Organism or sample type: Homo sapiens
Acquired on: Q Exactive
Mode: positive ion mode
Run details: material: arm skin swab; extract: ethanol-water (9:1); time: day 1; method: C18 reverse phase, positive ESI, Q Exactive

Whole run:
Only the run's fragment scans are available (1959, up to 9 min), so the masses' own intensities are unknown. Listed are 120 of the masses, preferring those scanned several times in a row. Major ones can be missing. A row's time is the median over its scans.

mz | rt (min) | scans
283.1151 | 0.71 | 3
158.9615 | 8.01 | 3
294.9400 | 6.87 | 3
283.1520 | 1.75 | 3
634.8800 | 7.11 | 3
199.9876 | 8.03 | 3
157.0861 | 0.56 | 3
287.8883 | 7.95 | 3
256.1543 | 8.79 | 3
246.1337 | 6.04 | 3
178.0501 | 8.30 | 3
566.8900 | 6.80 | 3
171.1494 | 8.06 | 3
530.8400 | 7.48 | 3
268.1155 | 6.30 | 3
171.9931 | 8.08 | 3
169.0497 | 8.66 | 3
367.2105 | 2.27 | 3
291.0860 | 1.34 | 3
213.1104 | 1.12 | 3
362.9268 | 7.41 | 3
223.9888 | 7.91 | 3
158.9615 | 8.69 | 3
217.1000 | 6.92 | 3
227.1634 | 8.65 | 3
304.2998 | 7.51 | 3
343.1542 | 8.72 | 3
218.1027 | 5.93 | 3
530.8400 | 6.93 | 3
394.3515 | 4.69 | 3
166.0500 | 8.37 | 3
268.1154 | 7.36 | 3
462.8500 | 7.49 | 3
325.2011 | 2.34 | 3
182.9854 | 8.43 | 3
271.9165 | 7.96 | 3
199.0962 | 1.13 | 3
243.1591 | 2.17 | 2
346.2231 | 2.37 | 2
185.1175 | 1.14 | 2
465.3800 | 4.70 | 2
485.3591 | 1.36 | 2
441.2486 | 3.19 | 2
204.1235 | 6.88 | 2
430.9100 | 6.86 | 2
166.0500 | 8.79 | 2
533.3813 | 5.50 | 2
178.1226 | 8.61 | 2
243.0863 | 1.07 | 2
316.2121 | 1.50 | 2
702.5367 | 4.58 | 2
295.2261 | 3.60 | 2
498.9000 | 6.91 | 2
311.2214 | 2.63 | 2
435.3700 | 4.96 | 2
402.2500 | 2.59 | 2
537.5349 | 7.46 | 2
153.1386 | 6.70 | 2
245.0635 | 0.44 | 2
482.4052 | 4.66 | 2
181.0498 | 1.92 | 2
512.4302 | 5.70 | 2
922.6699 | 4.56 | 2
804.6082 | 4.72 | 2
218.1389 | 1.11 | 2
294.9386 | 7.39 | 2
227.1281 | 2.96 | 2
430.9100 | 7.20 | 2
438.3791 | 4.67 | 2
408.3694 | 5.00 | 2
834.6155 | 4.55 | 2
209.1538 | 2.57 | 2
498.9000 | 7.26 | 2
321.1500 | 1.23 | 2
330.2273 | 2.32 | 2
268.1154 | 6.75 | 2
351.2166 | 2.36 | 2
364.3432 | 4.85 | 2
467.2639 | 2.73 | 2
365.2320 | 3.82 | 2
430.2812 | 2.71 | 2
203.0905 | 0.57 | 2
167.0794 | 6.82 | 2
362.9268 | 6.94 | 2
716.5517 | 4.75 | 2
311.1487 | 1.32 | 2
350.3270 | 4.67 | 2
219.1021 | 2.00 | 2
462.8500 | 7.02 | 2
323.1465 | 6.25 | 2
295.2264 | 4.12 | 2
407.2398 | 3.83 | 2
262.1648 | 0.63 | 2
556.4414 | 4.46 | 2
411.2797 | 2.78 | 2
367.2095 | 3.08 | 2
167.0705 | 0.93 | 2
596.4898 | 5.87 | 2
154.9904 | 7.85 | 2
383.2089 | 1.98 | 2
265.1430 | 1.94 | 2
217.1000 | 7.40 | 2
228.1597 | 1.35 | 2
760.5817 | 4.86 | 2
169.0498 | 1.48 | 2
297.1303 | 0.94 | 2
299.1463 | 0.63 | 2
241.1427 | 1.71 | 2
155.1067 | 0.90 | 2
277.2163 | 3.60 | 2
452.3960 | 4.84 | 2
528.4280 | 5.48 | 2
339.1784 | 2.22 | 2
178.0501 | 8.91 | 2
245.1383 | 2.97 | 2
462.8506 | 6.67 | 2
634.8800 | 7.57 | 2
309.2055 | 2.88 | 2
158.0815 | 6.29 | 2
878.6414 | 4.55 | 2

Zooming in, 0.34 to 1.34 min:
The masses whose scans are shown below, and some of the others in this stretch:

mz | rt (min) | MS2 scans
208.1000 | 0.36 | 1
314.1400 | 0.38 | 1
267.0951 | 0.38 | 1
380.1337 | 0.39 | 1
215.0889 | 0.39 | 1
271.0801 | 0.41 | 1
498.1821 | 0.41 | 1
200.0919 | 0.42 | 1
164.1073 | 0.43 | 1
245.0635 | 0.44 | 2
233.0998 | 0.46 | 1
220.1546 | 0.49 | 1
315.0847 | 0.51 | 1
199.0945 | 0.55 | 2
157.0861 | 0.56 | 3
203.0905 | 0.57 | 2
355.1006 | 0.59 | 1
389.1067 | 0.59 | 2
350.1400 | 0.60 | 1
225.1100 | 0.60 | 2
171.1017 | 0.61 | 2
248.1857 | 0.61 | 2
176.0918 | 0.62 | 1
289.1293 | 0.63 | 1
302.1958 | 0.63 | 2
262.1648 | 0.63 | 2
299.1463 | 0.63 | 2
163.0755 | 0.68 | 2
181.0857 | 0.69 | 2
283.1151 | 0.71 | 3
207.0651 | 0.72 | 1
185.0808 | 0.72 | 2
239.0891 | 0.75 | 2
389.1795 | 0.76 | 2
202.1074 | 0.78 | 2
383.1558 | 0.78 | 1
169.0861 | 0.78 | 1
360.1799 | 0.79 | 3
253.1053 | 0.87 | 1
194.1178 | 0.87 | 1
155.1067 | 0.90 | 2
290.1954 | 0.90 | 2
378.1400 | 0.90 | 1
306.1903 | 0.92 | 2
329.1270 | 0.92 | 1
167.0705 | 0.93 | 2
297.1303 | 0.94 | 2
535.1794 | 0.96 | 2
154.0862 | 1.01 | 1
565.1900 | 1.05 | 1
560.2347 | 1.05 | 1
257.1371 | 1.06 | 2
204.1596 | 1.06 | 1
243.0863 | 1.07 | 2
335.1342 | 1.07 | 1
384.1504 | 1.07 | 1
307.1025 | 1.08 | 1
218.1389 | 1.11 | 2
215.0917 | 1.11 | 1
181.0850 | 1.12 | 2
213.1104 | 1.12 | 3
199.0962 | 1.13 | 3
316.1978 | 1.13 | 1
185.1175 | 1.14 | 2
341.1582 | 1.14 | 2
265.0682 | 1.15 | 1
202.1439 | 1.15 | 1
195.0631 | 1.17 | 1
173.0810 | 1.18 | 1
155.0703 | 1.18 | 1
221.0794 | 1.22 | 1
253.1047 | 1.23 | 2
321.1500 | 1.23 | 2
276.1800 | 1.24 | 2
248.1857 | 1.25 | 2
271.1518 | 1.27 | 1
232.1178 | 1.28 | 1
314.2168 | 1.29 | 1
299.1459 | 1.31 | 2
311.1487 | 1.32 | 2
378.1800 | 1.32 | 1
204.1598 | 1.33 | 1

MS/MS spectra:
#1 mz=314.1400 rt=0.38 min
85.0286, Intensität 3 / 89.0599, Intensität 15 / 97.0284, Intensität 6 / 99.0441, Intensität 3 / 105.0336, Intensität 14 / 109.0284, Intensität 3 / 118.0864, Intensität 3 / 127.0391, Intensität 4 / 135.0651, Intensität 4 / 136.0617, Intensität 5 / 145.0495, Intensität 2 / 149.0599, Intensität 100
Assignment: Tentative composition C18H20NO4+.
Annotated peaks: 97.0284 C5H5O2+; 105.0336 C7H5O+; 135.0651 C5H11O4+; 149.0599 C9H9O2+

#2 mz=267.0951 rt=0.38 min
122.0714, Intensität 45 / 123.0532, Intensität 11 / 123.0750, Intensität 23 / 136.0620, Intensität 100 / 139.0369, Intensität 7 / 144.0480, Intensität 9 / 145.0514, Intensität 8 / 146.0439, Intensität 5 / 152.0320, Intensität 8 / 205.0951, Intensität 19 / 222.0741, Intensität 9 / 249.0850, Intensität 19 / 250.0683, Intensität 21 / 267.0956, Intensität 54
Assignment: Tentative composition C10H16N2NaO5+. This ion alone may not settle the call.

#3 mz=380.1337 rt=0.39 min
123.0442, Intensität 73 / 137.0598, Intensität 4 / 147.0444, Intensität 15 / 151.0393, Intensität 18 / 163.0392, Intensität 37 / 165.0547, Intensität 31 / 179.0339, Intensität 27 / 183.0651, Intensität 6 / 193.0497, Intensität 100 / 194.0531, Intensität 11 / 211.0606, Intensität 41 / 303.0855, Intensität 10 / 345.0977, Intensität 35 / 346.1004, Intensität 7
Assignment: C18H22NO8+; most likely C18H18O8 as [M+NH4]+. No structure assigned.
Annotated peaks: 123.0442 C7H7O2+; 147.0444 C9H7O2+; 151.0393 C8H7O3+; 163.0392 C9H7O3+; 165.0547 C9H9O3+; 179.0339 C9H7O4+; 183.0651 C9H11O4+; 193.0497 C10H9O4+; 211.0606 C10H11O5+; 303.0855 C16H15O6+ (C2H7NO2 lost); 345.0977 C18H17O7+ (H2O + NH3 lost)
Chance of each structure for C18H18O8 [M+NH4]+: COC(=O)Cc1c(O)cc(O)c2c1OC(c1ccc(O)c(O)c1)C(O)C2 (0.24); other (0.76)

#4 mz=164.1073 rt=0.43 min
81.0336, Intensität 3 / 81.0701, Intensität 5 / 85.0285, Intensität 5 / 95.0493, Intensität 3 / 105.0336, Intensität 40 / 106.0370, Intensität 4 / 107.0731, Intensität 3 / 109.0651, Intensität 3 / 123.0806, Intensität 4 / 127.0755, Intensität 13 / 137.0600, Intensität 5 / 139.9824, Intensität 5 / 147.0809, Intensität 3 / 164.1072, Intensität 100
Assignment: Ion formula C10H14NO+; adduct and structure open.
Annotated peaks: 81.0336 C5H5O+ (C5H9N lost); 81.0701 C6H9+ (C4H5NO lost); 95.0493 C6H7O+ (C4H7N lost); 105.0336 C7H5O+ (C3H9N lost); 109.0651 C7H9O+ (C3H5N lost); 147.0809 C10H11O+ (NH3 lost); 164.1072 C10H14NO+ (precursor)

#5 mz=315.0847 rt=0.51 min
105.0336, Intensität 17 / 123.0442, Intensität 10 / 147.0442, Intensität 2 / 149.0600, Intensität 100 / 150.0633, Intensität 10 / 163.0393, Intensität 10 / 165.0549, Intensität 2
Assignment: Tentative composition C15H16NaO6+. This ion alone may not settle the call.
Annotated peaks: 105.0336 C7H5O+; 123.0442 C7H7O2+; 149.0600 C9H9O2+; 163.0393 C9H7O3+

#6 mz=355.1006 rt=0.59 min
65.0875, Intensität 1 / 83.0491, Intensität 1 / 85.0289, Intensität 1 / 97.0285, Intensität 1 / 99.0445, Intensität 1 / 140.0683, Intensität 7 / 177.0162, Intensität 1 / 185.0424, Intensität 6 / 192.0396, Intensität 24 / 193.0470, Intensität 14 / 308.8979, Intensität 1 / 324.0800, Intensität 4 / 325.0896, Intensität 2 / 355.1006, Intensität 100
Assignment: Level 3: related to the [M+Na]+ ion of a known compound, COc1cc(OC2OC(COC3OCC(O)(CO)C3O)C(O)C(O)C2O)cc(OC)c1O, with -C5H8O4 (-132.0423 Da). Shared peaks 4, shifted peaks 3. Ion C14H20NaO9+, neutral C14H20O9. Suggests a pentose removed. Treat the relationship as a lead only.
Annotated peaks: 177.0162 C7H6NaO4+; 185.0424 C6H10NaO5+; 192.0396 C8H9NaO4+•; 193.0470 C8H10NaO4+; 325.0896 C13H18NaO8+ (CH2O lost); 355.1006 C14H20NaO9+ (precursor)

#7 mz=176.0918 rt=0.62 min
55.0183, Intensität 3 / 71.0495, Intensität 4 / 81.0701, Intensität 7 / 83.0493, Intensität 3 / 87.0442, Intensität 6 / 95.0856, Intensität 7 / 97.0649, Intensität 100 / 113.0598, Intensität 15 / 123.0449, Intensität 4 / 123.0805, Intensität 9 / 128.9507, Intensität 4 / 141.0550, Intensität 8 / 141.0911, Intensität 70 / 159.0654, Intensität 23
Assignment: Ion formula C7H14NO4+; adduct and structure open.
Annotated peaks: 81.0701 C6H9+ (CH5NO4 lost); 87.0442 C4H7O2+ (C3H7NO2 lost); 97.0649 C6H9O+ (CH5NO3 lost); 113.0598 C6H9O2+ (CH5NO2 lost); 123.0449 C7H7O2+ (2 H2O + NH3 lost); 141.0550 C7H9O3+ (H2O + NH3 lost); 159.0654 C7H11O4+ (NH3 lost)

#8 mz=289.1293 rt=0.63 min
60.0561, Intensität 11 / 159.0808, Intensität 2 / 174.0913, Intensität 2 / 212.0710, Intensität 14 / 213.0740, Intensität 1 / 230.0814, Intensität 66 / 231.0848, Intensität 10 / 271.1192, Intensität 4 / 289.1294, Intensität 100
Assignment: Tentative composition C14H17N4O3+.
Annotated peaks: 212.0710 C13H10NO2+ (CH7N3O lost); 230.0814 C13H12NO3+ (CH5N3 lost); 271.1192 C14H15N4O2+ (H2O lost); 289.1294 C14H17N4O3+ (precursor)

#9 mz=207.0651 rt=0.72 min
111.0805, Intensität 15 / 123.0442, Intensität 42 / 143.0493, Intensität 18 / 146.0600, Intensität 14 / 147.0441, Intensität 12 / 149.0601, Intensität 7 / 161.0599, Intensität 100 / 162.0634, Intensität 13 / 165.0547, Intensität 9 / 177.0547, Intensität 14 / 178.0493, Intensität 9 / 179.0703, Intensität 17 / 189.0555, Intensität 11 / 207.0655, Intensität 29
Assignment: Ion formula C11H11O4+; adduct and structure open.
Annotated peaks: 123.0442 C7H7O2+ (C4H4O2 lost); 143.0493 C10H7O+ (CH2O2 + H2O lost); 147.0441 C9H7O2+ (C2H4O2 lost); 149.0601 C9H9O2+ (C2H2O2 lost); 161.0599 C10H9O2+ (CH2O2 lost); 165.0547 C9H9O3+ (C2H2O lost); 177.0547 C10H9O3+ (CH2O lost); 179.0703 C10H11O3+ (CO lost); 189.0555 C11H9O3+ (H2O lost); 207.0655 C11H11O4+ (precursor)

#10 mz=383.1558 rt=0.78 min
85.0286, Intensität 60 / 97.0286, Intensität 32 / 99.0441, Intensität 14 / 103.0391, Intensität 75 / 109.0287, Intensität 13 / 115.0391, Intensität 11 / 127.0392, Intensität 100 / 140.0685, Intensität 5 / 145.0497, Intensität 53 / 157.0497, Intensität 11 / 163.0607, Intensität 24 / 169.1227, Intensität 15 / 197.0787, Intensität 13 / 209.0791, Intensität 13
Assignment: C15H27O11+; most likely C15H26O11 as [M+H]+. No structure assigned.
Annotated peaks: 85.0286 C4H5O2+; 97.0286 C5H5O2+; 99.0441 C5H7O2+; 103.0391 C4H7O3+; 109.0287 C6H5O2+; 115.0391 C5H7O3+; 127.0392 C6H7O3+; 145.0497 C6H9O4+; 157.0497 C7H9O4+; 163.0607 C6H11O5+; 169.1227 C10H17O2+

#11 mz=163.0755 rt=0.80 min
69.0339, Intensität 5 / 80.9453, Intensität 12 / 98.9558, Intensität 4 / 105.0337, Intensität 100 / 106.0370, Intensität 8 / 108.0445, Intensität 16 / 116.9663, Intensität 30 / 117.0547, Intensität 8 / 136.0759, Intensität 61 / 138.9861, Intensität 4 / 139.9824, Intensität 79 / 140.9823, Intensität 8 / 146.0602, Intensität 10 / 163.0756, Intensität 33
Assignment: Ion formula C10H11O2+; adduct and structure open. Much of the strong signal is not assigned to this ion.

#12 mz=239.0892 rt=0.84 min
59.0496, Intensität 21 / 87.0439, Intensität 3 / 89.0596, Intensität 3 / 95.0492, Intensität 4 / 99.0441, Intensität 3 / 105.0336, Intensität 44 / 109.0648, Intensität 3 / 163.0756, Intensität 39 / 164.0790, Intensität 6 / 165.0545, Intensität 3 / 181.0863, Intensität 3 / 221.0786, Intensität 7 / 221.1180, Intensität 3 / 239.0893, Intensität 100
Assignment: Tentative composition C10H16NaO5+.
Annotated peaks: 59.0496 C3H7O+; 87.0439 C4H7O2+; 89.0596 C4H9O2+; 95.0492 C6H7O+; 99.0441 C5H7O2+; 105.0336 C7H5O+; 109.0648 C7H9O+; 163.0756 C10H11O2+; 165.0545 C9H9O3+; 181.0863 C10H13O3+; 221.0786 C10H14NaO4+ (H2O lost); 239.0893 C10H16NaO5+ (precursor)

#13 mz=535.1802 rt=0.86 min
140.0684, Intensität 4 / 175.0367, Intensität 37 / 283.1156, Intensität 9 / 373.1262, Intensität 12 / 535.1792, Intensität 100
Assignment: Tentatively O=[N+]([O-])c1cn2c(n1)OC(COc1ccc(N3CCC(OCc4ccc(OC(F)(F)F)cc4)CC3)cc1)C2 (C25H25F3N4O6, [M+H]+). This scan alone may not settle the call.
Annotated peaks: 140.0684 C5H9F3N+; 535.1792 C25H26F3N4O6+ (precursor)
Chance of each structure for C25H25F3N4O6 [M+H]+: O=[N+]([O-])c1cn2c(n1)OC(COc1ccc(N3CCC(OCc4ccc(OC(F)(F)F)cc4)CC3)cc1)C2 (0.58); other (0.42)

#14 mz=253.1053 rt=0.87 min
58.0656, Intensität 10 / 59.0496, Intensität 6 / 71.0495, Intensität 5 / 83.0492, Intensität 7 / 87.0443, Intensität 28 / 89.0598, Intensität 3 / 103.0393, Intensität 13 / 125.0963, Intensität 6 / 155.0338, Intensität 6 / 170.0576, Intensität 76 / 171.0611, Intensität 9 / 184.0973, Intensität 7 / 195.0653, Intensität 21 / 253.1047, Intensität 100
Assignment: C11H18NaO5+; most likely C11H18O5 as [M+Na]+. No structure assigned. This scan alone may not settle the call.
Annotated peaks: 59.0496 C3H7O+; 71.0495 C4H7O+; 83.0492 C5H7O+; 87.0443 C4H7O2+; 89.0598 C4H9O2+; 103.0393 C4H7O3+; 155.0338 C7H7O4+; 170.0576 C8H10O4+•; 253.1047 C11H18NaO5+ (precursor)

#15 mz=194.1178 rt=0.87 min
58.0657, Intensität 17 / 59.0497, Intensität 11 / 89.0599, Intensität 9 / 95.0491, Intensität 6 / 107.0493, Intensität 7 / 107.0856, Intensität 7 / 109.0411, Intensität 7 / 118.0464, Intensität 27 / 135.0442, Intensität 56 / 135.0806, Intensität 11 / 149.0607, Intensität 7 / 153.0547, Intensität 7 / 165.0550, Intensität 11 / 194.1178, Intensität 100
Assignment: C11H16NO2+; most likely C11H15NO2 as [M+H]+. No structure assigned.
Annotated peaks: 58.0657 C3H8N+; 59.0497 C3H7O+; 95.0491 C6H7O+ (C5H9NO lost); 107.0493 C7H7O+ (C4H9NO lost); 107.0856 C8H11+ (C3H5NO2 lost); 135.0442 C8H7O2+ (C3H9N lost); 135.0806 C9H11O+ (C2H5NO lost); 149.0607 C9H9O2+ (C2H7N lost); 194.1178 C11H16NO2+ (precursor)

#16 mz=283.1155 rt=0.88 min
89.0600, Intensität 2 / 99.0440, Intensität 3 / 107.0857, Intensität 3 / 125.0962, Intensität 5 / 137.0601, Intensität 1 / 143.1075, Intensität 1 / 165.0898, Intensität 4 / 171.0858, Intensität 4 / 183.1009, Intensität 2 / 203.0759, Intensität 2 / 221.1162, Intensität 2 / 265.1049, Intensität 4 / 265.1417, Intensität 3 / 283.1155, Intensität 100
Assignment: Tentative composition C12H20NaO6+.
Annotated peaks: 89.0600 C4H9O2+; 99.0440 C5H7O2+; 107.0857 C8H11+; 137.0601 C8H9O2+; 143.1075 C8H15O2+; 165.0898 C8H14NaO2+; 183.1009 C10H15O3+; 221.1162 C11H18NaO3+ (CH2O3 lost); 265.1049 C12H18NaO5+ (H2O lost); 283.1155 C12H20NaO6+ (precursor)

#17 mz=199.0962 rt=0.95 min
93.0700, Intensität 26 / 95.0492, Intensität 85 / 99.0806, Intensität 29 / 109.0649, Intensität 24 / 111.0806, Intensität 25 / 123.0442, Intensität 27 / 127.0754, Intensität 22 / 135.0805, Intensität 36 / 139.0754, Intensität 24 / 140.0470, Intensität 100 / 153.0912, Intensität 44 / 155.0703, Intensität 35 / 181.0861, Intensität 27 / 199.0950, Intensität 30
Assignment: C10H15O4+; most likely C10H14O4 as [M+H]+. No structure assigned. This scan alone may not settle the call.
Annotated peaks: 93.0700 C7H9+; 95.0492 C6H7O+; 99.0806 C6H11O+; 109.0649 C7H9O+ (C3H6O3 lost); 111.0806 C7H11O+ (C3H4O3 lost); 123.0442 C7H7O2+ (C3H8O2 lost); 127.0754 C7H11O2+ (C3H4O2 lost); 135.0805 C9H11O+ (CH2O2 + H2O lost); 139.0754 C8H11O2+ (C2H4O2 lost); 140.0470 C7H8O3+•; 153.0912 C9H13O2+ (CH2O2 lost); 155.0703 C8H11O3+ (C2H4O lost); 181.0861 C10H13O3+ (H2O lost); 199.0950 C10H15O4+ (precursor)

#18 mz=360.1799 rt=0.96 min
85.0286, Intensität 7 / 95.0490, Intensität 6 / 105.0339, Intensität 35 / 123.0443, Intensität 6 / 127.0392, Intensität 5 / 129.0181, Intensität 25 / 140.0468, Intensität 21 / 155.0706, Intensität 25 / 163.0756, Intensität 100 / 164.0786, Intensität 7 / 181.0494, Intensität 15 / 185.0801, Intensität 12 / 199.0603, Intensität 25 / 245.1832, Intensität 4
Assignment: Tentative composition C20H26NO5+.
Annotated peaks: 85.0286 C4H5O2+; 95.0490 C6H7O+; 105.0339 C7H5O+; 123.0443 C7H7O2+; 127.0392 C6H7O3+; 129.0181 C5H5O4+; 140.0468 C7H8O3+•; 155.0706 C8H11O3+; 163.0756 C10H11O2+; 181.0494 C9H9O4+; 185.0801 C9H13O4+; 199.0603 C9H11O5+
Chance of each structure for C20H22O5 [M+NH4]+: Di(propylene glycol) dibenzoate, CC(COCC(C)OC(=O)c1ccccc1)OC(=O)c1ccccc1 (0.31); 2-(2-benzoyloxypropoxy)propyl benzoate, CC(COC(=O)c1ccccc1)OCC(C)OC(=O)c1ccccc1 (0.10); 3-(3-benzoyloxypropoxy)propyl benzoate, O=C(OCCCOCCCOC(=O)c1ccccc1)c1ccccc1 (0.09); 2-(1-benzoyloxypropan-2-yloxy)propyl benzoate, CC(COC(=O)c1ccccc1)OC(C)COC(=O)c1ccccc1 (0.04); other (0.46)

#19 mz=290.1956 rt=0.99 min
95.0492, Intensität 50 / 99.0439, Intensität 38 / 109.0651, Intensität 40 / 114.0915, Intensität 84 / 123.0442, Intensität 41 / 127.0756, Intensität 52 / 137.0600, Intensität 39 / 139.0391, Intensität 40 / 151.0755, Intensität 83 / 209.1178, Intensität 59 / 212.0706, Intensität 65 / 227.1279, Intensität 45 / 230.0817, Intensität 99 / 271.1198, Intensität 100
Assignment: Tentative composition C14H28NO5+. This scan alone may not settle the call.
Annotated peaks: 95.0492 C6H7O+; 99.0439 C5H7O2+; 109.0651 C7H9O+; 123.0442 C7H7O2+; 127.0756 C7H11O2+; 137.0600 C8H9O2+; 139.0391 C7H7O3+; 151.0755 C9H11O2+; 209.1178 C12H17O3+; 227.1279 C12H19O4+

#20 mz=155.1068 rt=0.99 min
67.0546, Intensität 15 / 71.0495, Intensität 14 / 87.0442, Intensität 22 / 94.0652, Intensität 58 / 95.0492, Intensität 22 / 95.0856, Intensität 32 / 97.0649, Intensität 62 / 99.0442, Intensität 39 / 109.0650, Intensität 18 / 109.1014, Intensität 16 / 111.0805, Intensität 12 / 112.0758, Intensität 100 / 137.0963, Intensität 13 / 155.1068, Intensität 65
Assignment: C9H15O2+; most likely C9H14O2 as [M+H]+. No structure assigned.
Annotated peaks: 67.0546 C5H7+ (C4H8O2 lost); 71.0495 C4H7O+ (C5H8O lost); 87.0442 C4H7O2+ (C5H8 lost); 95.0492 C6H7O+ (C3H8O lost); 95.0856 C7H11+ (C2H4O2 lost); 97.0649 C6H9O+ (C3H6O lost); 99.0442 C5H7O2+ (C4H8 lost); 109.0650 C7H9O+ (C2H6O lost); 109.1014 C8H13+ (CH2O2 lost); 111.0805 C7H11O+ (C2H4O lost); 137.0963 C9H13O+ (H2O lost); 155.1068 C9H15O2+ (precursor)

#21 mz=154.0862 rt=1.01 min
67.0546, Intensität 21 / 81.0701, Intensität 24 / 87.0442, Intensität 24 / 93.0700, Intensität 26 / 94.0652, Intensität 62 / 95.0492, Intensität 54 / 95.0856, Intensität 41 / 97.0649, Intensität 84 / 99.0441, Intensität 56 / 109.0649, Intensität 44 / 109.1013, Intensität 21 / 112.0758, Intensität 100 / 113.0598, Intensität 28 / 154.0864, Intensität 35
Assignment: Ion formula C8H12NO2+; adduct and structure open.
Annotated peaks: 67.0546 C5H7+ (C3H5NO2 lost); 81.0701 C6H9+ (C2H3NO2 lost); 87.0442 C4H7O2+ (C4H5N lost); 93.0700 C7H9+ (CH3NO2 lost); 94.0652 C6H8N+ (C2H4O2 lost); 95.0492 C6H7O+ (C2H5NO lost); 95.0856 C7H11+ (CHNO2 lost); 97.0649 C6H9O+ (C2H3NO lost); 99.0441 C5H7O2+ (C3H5N lost); 109.0649 C7H9O+ (CH3NO lost); 112.0758 C6H10NO+ (C2H2O lost); 113.0598 C6H9O2+ (C2H3N lost); 154.0864 C8H12NO2+ (precursor)

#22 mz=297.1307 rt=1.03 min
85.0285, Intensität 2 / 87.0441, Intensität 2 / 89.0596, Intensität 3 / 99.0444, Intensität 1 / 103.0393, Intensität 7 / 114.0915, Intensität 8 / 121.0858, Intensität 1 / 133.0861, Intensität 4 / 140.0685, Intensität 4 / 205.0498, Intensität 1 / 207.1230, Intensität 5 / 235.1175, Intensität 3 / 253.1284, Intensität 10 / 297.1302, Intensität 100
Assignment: Tentative composition C13H22NaO6+. This ion alone may not settle the call.
Annotated peaks: 85.0285 C4H5O2+; 87.0441 C4H7O2+; 89.0596 C4H9O2+; 99.0444 C5H7O2+; 103.0393 C4H7O3+; 133.0861 C6H13O3+; 207.1230 C9H19O5+ (C4H3NaO lost); 235.1175 C10H19O6+ (C3H3Na lost); 297.1302 C13H22NaO6+ (precursor)

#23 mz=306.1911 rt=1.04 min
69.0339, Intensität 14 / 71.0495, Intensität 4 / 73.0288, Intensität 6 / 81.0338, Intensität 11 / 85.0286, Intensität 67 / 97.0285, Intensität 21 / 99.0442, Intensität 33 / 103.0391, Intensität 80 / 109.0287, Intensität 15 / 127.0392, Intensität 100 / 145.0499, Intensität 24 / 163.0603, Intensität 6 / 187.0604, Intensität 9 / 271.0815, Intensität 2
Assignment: C14H28NO6+; most likely C14H24O6 as [M+NH4]+. No structure assigned.
Annotated peaks: 69.0339 C4H5O+; 71.0495 C4H7O+; 73.0288 C3H5O2+; 81.0338 C5H5O+; 85.0286 C4H5O2+; 97.0285 C5H5O2+; 99.0442 C5H7O2+; 103.0391 C4H7O3+; 109.0287 C6H5O2+; 127.0392 C6H7O3+; 145.0499 C6H9O4+; 163.0603 C6H11O5+

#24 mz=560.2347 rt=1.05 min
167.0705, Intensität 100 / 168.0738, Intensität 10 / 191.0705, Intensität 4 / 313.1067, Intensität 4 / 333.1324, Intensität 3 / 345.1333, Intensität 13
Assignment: C25H38NO13+; most likely C25H34O13 as [M+NH4]+. No structure assigned.
Annotated peaks: 167.0705 C9H11O3+

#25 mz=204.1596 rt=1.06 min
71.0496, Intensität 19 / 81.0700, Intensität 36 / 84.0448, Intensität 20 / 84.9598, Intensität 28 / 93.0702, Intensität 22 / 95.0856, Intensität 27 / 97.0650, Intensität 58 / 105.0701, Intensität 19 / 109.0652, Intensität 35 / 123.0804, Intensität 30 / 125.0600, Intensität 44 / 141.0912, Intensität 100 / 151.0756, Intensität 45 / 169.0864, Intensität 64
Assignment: Tentative composition C10H22NO3+.
Annotated peaks: 71.0496 C4H7O+; 81.0700 C6H9+; 93.0702 C7H9+; 95.0856 C7H11+; 97.0650 C6H9O+; 105.0701 C8H9+; 109.0652 C7H9O+; 141.0912 C8H13O2+

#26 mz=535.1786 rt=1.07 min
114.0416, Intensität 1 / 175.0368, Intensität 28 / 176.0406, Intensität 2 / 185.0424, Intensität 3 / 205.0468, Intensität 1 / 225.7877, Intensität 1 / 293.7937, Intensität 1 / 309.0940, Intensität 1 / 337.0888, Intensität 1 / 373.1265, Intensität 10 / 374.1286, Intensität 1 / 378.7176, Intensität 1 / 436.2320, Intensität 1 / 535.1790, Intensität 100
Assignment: Ion formula C24H32NaO12+; adduct and structure open.
Annotated peaks: 175.0368 C8H8NaO3+; 185.0424 C6H10NaO5+; 373.1265 C18H22NaO7+; 535.1790 C24H32NaO12+ (precursor)

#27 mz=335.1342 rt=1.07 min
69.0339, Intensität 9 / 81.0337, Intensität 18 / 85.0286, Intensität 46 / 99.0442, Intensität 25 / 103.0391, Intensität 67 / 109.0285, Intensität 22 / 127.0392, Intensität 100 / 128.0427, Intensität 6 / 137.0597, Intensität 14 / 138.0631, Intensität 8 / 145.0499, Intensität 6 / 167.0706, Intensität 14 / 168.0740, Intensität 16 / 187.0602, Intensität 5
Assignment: C14H23O9+; most likely C14H22O9 as [M+H]+. No structure assigned.
Annotated peaks: 69.0339 C4H5O+; 81.0337 C5H5O+; 85.0286 C4H5O2+; 99.0442 C5H7O2+; 103.0391 C4H7O3+; 109.0285 C6H5O2+; 127.0392 C6H7O3+; 137.0597 C8H9O2+; 145.0499 C6H9O4+; 167.0706 C9H11O3+; 187.0602 C8H11O5+

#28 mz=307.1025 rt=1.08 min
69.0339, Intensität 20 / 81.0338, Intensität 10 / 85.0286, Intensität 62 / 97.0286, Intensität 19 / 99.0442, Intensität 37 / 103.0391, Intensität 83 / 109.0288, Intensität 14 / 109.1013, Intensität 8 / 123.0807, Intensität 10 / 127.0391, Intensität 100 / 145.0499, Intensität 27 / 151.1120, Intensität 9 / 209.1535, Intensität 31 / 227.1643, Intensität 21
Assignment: Ion formula C12H19O9+; adduct and structure open.
Annotated peaks: 69.0339 C4H5O+; 81.0338 C5H5O+; 85.0286 C4H5O2+; 97.0286 C5H5O2+; 99.0442 C5H7O2+; 103.0391 C4H7O3+; 109.0288 C6H5O2+; 109.1013 C8H13+; 127.0391 C6H7O3+; 145.0499 C6H9O4+; 151.1120 C10H15O+

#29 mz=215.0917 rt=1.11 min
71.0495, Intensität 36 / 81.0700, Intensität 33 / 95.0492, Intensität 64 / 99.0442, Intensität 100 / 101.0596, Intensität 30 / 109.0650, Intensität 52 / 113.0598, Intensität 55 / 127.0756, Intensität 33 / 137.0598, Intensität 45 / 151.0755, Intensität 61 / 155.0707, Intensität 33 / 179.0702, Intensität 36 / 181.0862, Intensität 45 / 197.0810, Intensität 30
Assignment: Tentative composition C10H15O5+.
Annotated peaks: 71.0495 C4H7O+; 81.0700 C6H9+; 95.0492 C6H7O+; 99.0442 C5H7O2+; 101.0596 C5H9O2+; 109.0650 C7H9O+; 113.0598 C6H9O2+; 127.0756 C7H11O2+ (C3H4O3 lost); 137.0598 C8H9O2+ (C2H6O3 lost); 151.0755 C9H11O2+ (CH2O2 + H2O lost); 155.0707 C8H11O3+ (C2H4O2 lost); 179.0702 C10H11O3+ (2 H2O lost); 197.0810 C10H13O4+ (H2O lost)

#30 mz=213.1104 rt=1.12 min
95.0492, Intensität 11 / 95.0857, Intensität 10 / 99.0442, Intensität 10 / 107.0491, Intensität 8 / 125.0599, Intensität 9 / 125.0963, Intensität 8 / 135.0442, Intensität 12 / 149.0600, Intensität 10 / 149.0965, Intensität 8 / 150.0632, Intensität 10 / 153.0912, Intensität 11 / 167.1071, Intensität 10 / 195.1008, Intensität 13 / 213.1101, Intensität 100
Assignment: Tentative composition C9H18NaO4+. The call may need more than this one scan.
Annotated peaks: 95.0492 C6H7O+; 95.0857 C7H11+; 99.0442 C5H7O2+; 107.0491 C7H7O+; 125.0599 C7H9O2+; 153.0912 C9H13O2+; 213.1101 C9H18NaO4+ (precursor)

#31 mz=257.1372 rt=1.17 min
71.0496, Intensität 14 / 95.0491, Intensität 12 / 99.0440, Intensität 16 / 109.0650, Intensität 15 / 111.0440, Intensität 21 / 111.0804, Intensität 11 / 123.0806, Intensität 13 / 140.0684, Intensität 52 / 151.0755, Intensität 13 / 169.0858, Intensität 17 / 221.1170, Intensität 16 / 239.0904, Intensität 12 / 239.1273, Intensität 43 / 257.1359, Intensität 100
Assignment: Neutral losses: H2O to 239.1273, 2 H2O to 221.1170, C6H10O4 to 111.0804. Small ions: 109.0650 C7H9O+, 71.0496 C4H7O+. No formula scored well. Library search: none.

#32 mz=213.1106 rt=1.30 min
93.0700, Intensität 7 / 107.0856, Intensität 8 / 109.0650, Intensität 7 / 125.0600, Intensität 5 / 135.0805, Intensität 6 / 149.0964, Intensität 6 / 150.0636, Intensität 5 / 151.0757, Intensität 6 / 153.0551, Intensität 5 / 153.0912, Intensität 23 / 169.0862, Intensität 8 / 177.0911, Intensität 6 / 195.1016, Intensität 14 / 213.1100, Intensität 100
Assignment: Tentative composition C9H18NaO4+. The call may need more than this one scan.
Annotated peaks: 93.0700 C7H9+; 107.0856 C8H11+; 109.0650 C7H9O+; 125.0600 C7H9O2+; 135.0805 C9H11O+; 153.0912 C9H13O2+; 213.1100 C9H18NaO4+ (precursor)

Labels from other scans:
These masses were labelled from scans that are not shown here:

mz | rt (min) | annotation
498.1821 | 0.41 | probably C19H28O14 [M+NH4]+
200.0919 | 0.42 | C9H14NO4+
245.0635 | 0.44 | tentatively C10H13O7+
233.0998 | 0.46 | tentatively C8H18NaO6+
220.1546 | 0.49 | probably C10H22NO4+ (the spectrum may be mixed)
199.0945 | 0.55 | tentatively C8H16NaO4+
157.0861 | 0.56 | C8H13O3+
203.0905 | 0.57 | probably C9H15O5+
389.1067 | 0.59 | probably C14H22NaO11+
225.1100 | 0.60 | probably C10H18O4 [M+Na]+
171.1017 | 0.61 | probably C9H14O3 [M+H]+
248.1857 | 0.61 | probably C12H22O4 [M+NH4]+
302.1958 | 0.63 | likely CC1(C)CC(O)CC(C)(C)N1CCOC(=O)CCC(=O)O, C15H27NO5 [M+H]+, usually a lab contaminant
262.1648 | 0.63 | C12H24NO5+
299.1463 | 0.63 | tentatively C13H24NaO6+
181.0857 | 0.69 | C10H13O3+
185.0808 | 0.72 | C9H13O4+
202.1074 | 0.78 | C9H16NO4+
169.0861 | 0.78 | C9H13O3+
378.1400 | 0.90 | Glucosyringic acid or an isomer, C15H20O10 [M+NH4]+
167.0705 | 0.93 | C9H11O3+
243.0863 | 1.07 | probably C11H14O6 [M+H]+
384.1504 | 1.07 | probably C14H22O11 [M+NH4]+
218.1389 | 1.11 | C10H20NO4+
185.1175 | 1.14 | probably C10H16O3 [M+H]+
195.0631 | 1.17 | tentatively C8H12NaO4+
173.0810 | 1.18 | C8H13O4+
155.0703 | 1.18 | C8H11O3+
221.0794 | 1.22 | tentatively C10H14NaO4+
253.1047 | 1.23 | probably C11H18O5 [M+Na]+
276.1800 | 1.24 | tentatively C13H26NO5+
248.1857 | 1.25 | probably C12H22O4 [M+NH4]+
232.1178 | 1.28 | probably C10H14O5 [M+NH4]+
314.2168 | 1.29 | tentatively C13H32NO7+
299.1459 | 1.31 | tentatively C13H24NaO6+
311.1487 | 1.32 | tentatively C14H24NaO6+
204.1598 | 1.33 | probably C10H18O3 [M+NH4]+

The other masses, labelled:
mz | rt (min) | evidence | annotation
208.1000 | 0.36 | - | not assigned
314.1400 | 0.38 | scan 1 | tentatively C18H20NO4+
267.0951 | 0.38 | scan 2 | tentatively C10H16N2NaO5+
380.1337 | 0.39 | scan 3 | probably C18H18O8 [M+NH4]+
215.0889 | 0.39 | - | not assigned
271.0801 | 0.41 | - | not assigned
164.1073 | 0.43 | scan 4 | C10H14NO+
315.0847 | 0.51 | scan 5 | tentatively C15H16NaO6+
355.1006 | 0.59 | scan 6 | probably C14H20O9 [M+Na]+
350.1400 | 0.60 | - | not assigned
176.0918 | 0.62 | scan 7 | C7H14NO4+
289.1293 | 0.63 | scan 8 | tentatively C14H17N4O3+
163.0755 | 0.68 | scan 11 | probably C10H11O2+ (the spectrum may be mixed)
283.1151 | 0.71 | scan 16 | tentatively C12H20NaO6+
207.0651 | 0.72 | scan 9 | C11H11O4+
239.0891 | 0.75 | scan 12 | tentatively C10H16NaO5+
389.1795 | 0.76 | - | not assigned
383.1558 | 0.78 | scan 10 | probably C15H26O11 [M+H]+
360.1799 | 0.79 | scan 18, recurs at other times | tentatively C20H26NO5+ (perhaps background, or a peak's tail)
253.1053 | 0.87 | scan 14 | probably C11H18O5 [M+Na]+
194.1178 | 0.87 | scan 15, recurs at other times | probably C11H15NO2 [M+H]+ (perhaps background, or a peak's tail)
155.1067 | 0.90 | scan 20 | probably C9H14O2 [M+H]+
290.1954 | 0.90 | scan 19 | tentatively C14H28NO5+
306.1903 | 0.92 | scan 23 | probably C14H24O6 [M+NH4]+
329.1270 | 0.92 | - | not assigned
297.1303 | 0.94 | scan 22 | tentatively C13H22NaO6+
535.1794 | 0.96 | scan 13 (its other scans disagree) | tentatively O=[N+]([O-])c1cn2c(n1)OC(COc1ccc(N3CCC(OCc4ccc(OC(F)(F)F)cc4)CC3)cc1)C2, C25H25F3N4O6 [M+H]+
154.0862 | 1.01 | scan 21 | C8H12NO2+
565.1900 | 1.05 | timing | probably [M+Na]+ of the molecule that gives 560.2347 (C25H34O13)
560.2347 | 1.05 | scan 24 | probably C25H34O13 [M+NH4]+
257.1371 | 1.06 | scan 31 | not assigned
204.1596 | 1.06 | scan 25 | tentatively C10H22NO3+
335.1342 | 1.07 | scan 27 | probably C14H22O9 [M+H]+
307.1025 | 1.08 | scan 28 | C12H19O9+
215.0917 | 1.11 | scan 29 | tentatively C10H15O5+
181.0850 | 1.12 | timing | probably [M+H-H2O]+ of the molecule that gives 199.0962 (C10H14O4)
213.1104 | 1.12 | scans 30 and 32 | tentatively C9H18NaO4+
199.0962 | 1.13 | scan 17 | probably C10H14O4 [M+H]+
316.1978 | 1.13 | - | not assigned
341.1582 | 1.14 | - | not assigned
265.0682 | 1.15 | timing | probably [M+Na]+ of the molecule that gives 243.0863 (C11H14O6)
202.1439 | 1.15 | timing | probably [M+NH4]+ of the molecule that gives 185.1175 (C10H16O3)
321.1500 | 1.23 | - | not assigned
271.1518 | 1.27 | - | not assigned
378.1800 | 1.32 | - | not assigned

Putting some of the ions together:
- At 1.05 min, 2 masses probably come from one molecule, C25H34O13: 560.2347 [M+NH4]+ and 565.1900 [M+Na]+.
- At 1.07 min, 2 masses probably come from one molecule, C11H14O6: 243.0863 [M+H]+ and 265.0682 [M+Na]+.
- At 1.13 min, 2 masses probably come from one molecule, C10H14O4: 199.0962 [M+H]+ and 181.0850 [M+H-H2O]+.
- At 1.14 min, 2 masses probably come from one molecule, C10H16O3: 185.1175 [M+H]+ and 202.1439 [M+NH4]+.